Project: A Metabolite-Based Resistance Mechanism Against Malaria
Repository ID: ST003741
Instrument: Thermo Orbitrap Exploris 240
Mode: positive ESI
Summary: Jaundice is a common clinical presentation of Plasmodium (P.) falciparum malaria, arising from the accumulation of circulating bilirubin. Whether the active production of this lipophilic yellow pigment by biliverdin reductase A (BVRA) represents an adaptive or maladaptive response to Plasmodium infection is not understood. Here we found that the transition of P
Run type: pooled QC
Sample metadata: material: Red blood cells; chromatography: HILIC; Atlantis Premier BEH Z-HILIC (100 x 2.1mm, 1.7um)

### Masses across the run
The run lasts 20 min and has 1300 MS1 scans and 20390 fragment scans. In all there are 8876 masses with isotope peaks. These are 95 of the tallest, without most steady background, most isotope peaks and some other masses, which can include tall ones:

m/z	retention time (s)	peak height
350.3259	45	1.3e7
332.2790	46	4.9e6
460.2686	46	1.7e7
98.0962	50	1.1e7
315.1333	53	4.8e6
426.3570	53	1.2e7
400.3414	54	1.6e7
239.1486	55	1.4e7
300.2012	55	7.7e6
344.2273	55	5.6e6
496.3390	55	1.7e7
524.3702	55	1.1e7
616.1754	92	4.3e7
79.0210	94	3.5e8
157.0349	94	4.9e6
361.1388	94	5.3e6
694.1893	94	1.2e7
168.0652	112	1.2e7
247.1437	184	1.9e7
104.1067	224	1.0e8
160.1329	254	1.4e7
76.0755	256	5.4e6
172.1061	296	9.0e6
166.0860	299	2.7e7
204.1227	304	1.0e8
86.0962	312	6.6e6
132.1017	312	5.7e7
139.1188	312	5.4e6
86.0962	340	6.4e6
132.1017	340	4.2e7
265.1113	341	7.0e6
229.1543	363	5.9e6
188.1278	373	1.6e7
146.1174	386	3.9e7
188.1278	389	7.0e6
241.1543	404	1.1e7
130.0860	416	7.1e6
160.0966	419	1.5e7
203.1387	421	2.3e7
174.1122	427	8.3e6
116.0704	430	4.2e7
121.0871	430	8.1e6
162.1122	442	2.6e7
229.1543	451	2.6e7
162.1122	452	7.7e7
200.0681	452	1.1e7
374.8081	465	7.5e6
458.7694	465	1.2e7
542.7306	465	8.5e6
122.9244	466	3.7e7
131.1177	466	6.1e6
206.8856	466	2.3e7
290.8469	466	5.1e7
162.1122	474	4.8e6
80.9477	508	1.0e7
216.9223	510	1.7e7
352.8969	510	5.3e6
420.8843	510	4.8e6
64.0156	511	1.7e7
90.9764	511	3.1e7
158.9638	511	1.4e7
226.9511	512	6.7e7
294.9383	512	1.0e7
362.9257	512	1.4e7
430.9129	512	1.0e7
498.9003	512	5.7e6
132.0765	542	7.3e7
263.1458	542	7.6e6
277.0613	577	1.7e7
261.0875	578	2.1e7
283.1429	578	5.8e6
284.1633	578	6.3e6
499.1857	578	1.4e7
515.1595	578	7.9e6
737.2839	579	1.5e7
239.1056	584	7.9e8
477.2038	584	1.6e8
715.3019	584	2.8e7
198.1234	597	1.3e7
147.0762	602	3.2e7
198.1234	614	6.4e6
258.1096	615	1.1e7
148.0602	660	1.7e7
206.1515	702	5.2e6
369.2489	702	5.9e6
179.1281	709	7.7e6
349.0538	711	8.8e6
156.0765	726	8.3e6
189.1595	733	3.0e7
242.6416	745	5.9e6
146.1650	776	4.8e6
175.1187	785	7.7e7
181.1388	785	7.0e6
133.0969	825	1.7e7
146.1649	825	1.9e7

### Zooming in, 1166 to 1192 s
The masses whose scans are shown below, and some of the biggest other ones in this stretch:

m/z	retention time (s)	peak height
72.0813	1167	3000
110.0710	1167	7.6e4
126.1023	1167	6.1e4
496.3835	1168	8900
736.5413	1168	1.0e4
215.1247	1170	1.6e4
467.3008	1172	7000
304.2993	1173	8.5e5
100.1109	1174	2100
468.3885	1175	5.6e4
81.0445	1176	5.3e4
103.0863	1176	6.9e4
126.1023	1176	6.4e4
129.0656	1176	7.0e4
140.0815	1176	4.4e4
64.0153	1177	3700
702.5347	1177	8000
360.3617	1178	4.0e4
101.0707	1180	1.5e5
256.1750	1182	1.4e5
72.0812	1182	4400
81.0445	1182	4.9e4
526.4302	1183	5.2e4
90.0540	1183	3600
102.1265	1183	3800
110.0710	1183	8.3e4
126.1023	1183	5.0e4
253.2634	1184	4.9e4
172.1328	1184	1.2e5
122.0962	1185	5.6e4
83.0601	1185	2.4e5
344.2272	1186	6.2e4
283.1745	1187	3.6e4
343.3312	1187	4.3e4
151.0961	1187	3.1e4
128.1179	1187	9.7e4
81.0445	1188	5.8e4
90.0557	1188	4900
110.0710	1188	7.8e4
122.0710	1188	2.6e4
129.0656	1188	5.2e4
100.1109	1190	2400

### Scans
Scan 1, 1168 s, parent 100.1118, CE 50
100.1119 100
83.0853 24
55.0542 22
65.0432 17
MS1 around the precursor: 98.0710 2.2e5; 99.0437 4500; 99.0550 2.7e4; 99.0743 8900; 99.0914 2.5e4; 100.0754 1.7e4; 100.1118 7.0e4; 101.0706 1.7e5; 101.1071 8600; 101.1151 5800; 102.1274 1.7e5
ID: Fragment formulas: 83.0853 C6H11+, 55.0542 C4H7+. The ion is C6H14N+. (p = 1.00)

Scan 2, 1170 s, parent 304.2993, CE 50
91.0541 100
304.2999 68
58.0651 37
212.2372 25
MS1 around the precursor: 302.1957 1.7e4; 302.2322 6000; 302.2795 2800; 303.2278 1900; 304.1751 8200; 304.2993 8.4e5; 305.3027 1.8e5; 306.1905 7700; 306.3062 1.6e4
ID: Fragment formulas: 212.2372 C14H30N+, 91.0541 C7H7+, 58.0651 C3H8N+. [M]+ of C21H38N: Benzododecinium, CCCCCCCCCCCC[N+](C)(C)Cc1ccccc1, or an isomer much like it. (p = 0.97) Likely class: Benzene and substituted derivatives.

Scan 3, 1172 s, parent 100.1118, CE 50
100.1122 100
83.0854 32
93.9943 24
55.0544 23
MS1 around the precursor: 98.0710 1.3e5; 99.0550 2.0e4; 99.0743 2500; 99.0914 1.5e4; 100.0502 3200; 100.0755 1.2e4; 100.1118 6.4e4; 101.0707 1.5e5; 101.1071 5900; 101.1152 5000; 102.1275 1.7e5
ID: Assigned ions: 83.0854 C6H11+, 55.0544 C4H7+. The ion is C6H14N+. (p = 1.00)

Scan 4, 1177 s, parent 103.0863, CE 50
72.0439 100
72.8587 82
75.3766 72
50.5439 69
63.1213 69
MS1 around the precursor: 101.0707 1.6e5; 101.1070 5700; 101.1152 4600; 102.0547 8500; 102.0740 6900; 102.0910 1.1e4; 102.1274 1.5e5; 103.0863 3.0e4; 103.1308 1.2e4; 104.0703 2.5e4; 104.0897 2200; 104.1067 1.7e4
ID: Precursor loses CH5N to 72.0439. Ion formula probably C4H11N2O+. This scan alone may not settle the call. Some main peaks are unassigned, so the spectrum may be mixed.

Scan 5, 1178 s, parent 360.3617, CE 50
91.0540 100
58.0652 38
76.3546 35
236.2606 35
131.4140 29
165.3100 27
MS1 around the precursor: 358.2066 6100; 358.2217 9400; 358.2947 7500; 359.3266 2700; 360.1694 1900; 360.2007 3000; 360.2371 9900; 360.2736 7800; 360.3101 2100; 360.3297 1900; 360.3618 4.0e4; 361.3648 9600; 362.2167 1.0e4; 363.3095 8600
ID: Fragments: 91.0540 C7H7+, 58.0652 C3H8N+. Likely Cetalkonium, CCCCCCCCCCCCCCCC[N+](C)(C)Cc1ccccc1 or a close isomer (C25H46N, [M]+). (p = 0.76) Likely class: Benzene and substituted derivatives.

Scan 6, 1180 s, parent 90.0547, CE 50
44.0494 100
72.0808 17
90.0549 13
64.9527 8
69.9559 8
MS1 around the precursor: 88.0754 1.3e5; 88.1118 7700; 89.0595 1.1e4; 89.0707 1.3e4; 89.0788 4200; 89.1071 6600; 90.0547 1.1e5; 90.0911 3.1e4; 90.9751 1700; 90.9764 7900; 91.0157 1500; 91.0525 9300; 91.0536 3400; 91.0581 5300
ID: Precursor loses CH2O2 to 44.0494. C3H8NO2+; most likely C3H7NO2 as [M+H]+. No structure assigned. (p = 0.76).
Chance of each structure for C3H7NO2 [M+H]+:
- Sarcosine, CNCC(=O)O, p=34%
- other, p=66%

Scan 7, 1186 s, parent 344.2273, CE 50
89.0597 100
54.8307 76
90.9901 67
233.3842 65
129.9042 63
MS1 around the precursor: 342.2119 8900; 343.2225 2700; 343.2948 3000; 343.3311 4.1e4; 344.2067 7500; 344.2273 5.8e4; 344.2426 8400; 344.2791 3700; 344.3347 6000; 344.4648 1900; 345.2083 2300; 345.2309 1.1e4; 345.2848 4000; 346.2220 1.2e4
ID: Ion formula probably C14H34NO8+. Some main peaks are unassigned, so the spectrum may be mixed.

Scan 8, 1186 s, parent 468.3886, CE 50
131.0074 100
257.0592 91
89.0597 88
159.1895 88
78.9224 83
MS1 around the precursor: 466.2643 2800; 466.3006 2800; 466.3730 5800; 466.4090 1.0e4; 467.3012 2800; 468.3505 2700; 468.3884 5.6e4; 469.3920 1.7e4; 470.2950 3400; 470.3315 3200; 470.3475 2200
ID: Ion formula probably C24H54NO7+. This scan alone may not settle the call. Some main peaks are unassigned, so the spectrum may be mixed.

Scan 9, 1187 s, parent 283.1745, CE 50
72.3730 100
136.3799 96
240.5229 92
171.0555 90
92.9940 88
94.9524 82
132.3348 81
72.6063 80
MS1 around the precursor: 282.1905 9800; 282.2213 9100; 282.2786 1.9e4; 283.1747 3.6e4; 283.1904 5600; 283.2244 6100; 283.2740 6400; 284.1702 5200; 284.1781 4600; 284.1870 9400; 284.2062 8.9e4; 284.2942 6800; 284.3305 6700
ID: The ion is C12H27O7+. This scan alone may not settle the call. Some main peaks are unassigned, so the spectrum may be mixed.

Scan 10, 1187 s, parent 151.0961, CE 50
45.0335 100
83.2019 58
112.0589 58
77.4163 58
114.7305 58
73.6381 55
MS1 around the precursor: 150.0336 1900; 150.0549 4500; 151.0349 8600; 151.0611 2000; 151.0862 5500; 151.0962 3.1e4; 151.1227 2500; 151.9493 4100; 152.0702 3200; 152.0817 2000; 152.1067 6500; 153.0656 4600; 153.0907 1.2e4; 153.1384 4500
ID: The ion is C6H15O4+. This scan alone may not settle the call. Some main peaks are unassigned, so the spectrum may be mixed.

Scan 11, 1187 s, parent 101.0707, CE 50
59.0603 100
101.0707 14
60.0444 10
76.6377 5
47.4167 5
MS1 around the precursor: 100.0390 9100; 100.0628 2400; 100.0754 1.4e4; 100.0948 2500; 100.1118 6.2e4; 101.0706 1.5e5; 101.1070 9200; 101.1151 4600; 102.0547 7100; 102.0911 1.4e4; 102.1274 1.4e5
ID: Precursor loses C2H2O to 59.0603. Fragment formulas: 60.0444 C2H6NO+, 59.0603 C2H7N2+. C4H9N2O+; most likely C4H8N2O as [M+H]+. No structure assigned. (p = 0.98) Likely class: Carboxylic acids and derivatives.

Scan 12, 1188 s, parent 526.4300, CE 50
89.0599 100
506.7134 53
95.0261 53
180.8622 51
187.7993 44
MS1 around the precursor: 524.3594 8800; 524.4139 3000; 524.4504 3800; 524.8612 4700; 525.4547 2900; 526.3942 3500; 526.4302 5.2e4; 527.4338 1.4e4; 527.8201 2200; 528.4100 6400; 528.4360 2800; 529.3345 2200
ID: Ion formula probably C27H60NO8+. This scan alone may not settle the call. Some main peaks are unassigned, so the spectrum may be mixed.

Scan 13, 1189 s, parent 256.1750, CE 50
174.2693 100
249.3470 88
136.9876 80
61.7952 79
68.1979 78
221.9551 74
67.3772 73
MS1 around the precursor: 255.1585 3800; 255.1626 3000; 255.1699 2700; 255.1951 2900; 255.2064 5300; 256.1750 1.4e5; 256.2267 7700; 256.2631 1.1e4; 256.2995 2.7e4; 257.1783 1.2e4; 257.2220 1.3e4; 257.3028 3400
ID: The ion is C10H26NO6+. Another ion of the same compound would help confirm this. Some main peaks are unassigned, so the spectrum may be mixed.

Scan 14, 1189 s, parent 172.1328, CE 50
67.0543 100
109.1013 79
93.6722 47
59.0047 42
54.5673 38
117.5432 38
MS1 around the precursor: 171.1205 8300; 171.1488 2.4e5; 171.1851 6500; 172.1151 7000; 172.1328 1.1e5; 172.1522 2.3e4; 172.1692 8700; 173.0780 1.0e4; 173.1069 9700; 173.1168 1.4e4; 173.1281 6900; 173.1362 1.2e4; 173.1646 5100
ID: Fragments: 109.1013 C8H13+, 67.0543 C5H7+. The ion is C9H18NO2+. (p = 1.00)

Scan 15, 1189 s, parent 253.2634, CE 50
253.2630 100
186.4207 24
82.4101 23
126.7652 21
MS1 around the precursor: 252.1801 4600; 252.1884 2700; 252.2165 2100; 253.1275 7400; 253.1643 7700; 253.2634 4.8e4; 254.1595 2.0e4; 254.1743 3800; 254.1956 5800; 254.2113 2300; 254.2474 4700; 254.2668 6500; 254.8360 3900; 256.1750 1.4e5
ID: Ion formula probably C16H33N2+. This scan alone may not settle the call.

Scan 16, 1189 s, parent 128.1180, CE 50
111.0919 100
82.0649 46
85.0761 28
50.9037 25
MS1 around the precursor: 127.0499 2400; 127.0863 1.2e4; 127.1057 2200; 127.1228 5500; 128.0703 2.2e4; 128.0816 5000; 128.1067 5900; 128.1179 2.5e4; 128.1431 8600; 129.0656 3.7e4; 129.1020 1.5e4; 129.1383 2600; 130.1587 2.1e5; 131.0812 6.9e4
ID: Precursor loses NH3 to 111.0919. Fragment formulas: 111.0919 C6H11N2+, 85.0761 C4H9N2+, 82.0649 C5H8N+. C6H14N3+; most likely C6H13N3 as [M+H]+. No structure assigned. (p = 0.81) The spectrum may be mixed.
Chance of each structure for C6H13N3 [M+H]+:
- NCCN1C=CNCC1 (in silico), p=7%
- 1,2,6-triazaspiro[4.4]nonane, C1CNC2(C1)CCNN2, p=4%
- other, p=89%

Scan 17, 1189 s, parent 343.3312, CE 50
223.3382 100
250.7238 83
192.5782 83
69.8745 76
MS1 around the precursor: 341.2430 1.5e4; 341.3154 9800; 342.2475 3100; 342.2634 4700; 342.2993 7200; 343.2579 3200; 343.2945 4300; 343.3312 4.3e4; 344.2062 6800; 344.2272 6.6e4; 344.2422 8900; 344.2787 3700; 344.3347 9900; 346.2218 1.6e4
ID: The ion is C20H43N2O2+. This scan alone may not settle the call. Some main peaks are unassigned, so the spectrum may be mixed.

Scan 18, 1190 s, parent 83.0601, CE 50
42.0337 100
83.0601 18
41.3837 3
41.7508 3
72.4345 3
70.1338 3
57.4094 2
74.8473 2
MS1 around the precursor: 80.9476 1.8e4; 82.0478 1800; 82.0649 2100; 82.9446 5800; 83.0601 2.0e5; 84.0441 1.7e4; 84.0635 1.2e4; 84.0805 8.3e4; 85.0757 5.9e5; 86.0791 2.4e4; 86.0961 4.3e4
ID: The ion is C4H7N2+. This scan alone may not settle the call. (p = 0.98)

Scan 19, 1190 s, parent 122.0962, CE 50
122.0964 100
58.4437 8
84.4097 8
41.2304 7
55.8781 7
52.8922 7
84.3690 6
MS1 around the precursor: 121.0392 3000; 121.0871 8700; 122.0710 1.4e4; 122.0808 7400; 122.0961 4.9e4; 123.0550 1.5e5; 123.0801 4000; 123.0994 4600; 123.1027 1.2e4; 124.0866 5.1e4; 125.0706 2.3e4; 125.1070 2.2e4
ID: Ion formula probably C8H12N+. Another ion of the same compound would help confirm this.

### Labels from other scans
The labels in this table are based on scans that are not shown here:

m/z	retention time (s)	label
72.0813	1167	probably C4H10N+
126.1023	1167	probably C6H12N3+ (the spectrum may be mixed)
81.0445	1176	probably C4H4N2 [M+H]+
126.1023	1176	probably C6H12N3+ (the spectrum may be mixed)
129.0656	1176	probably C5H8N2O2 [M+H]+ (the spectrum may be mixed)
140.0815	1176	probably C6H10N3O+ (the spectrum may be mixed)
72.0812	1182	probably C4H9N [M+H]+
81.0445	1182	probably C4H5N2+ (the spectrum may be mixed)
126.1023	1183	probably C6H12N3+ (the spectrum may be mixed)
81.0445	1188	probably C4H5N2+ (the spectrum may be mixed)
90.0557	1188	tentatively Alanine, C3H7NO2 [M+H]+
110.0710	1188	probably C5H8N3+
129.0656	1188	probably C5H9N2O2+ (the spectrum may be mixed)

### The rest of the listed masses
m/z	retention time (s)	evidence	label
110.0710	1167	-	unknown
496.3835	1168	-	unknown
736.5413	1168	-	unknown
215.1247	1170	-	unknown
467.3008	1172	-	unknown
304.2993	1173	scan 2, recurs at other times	Benzododecinium or an isomer, C21H38N [M]+, usually a lab contaminant (perhaps background, or a peak's tail)
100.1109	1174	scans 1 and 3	C6H14N+
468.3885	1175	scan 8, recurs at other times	tentatively C24H54NO7+ (the spectrum may be mixed) (perhaps background, or a peak's tail)
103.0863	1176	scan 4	tentatively C4H11N2O+ (the spectrum may be mixed)
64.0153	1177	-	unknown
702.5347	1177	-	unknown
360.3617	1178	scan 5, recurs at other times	likely Cetalkonium or an isomer, C25H46N [M]+, usually a lab contaminant (perhaps background, or a peak's tail)
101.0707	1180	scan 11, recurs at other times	probably C4H8N2O [M+H]+ (perhaps background, or a peak's tail)
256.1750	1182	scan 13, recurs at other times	probably C10H26NO6+ (the spectrum may be mixed) (perhaps background, or a peak's tail)
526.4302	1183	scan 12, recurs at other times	tentatively C27H60NO8+ (the spectrum may be mixed) (perhaps background, or a peak's tail)
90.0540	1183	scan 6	probably C3H7NO2 [M+H]+
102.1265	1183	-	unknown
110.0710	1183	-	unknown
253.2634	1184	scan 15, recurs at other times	tentatively C16H33N2+ (perhaps background, or a peak's tail)
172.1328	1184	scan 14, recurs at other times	C9H18NO2+ (perhaps background, or a peak's tail)
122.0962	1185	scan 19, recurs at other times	tentatively C8H12N+ (perhaps background, or a peak's tail)
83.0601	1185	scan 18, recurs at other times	probably C4H7N2+ (perhaps background, or a peak's tail)
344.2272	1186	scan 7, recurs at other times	tentatively C14H34NO8+ (the spectrum may be mixed) (perhaps background, or a peak's tail)
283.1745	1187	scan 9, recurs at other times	probably C12H27O7+ (the spectrum may be mixed) (perhaps background, or a peak's tail)
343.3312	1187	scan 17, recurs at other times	probably C20H43N2O2+ (the spectrum may be mixed) (perhaps background, or a peak's tail)
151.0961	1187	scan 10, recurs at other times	probably C6H15O4+ (the spectrum may be mixed) (perhaps background, or a peak's tail)
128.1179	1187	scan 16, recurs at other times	probably C6H13N3 [M+H]+ (the spectrum may be mixed) (perhaps background, or a peak's tail)
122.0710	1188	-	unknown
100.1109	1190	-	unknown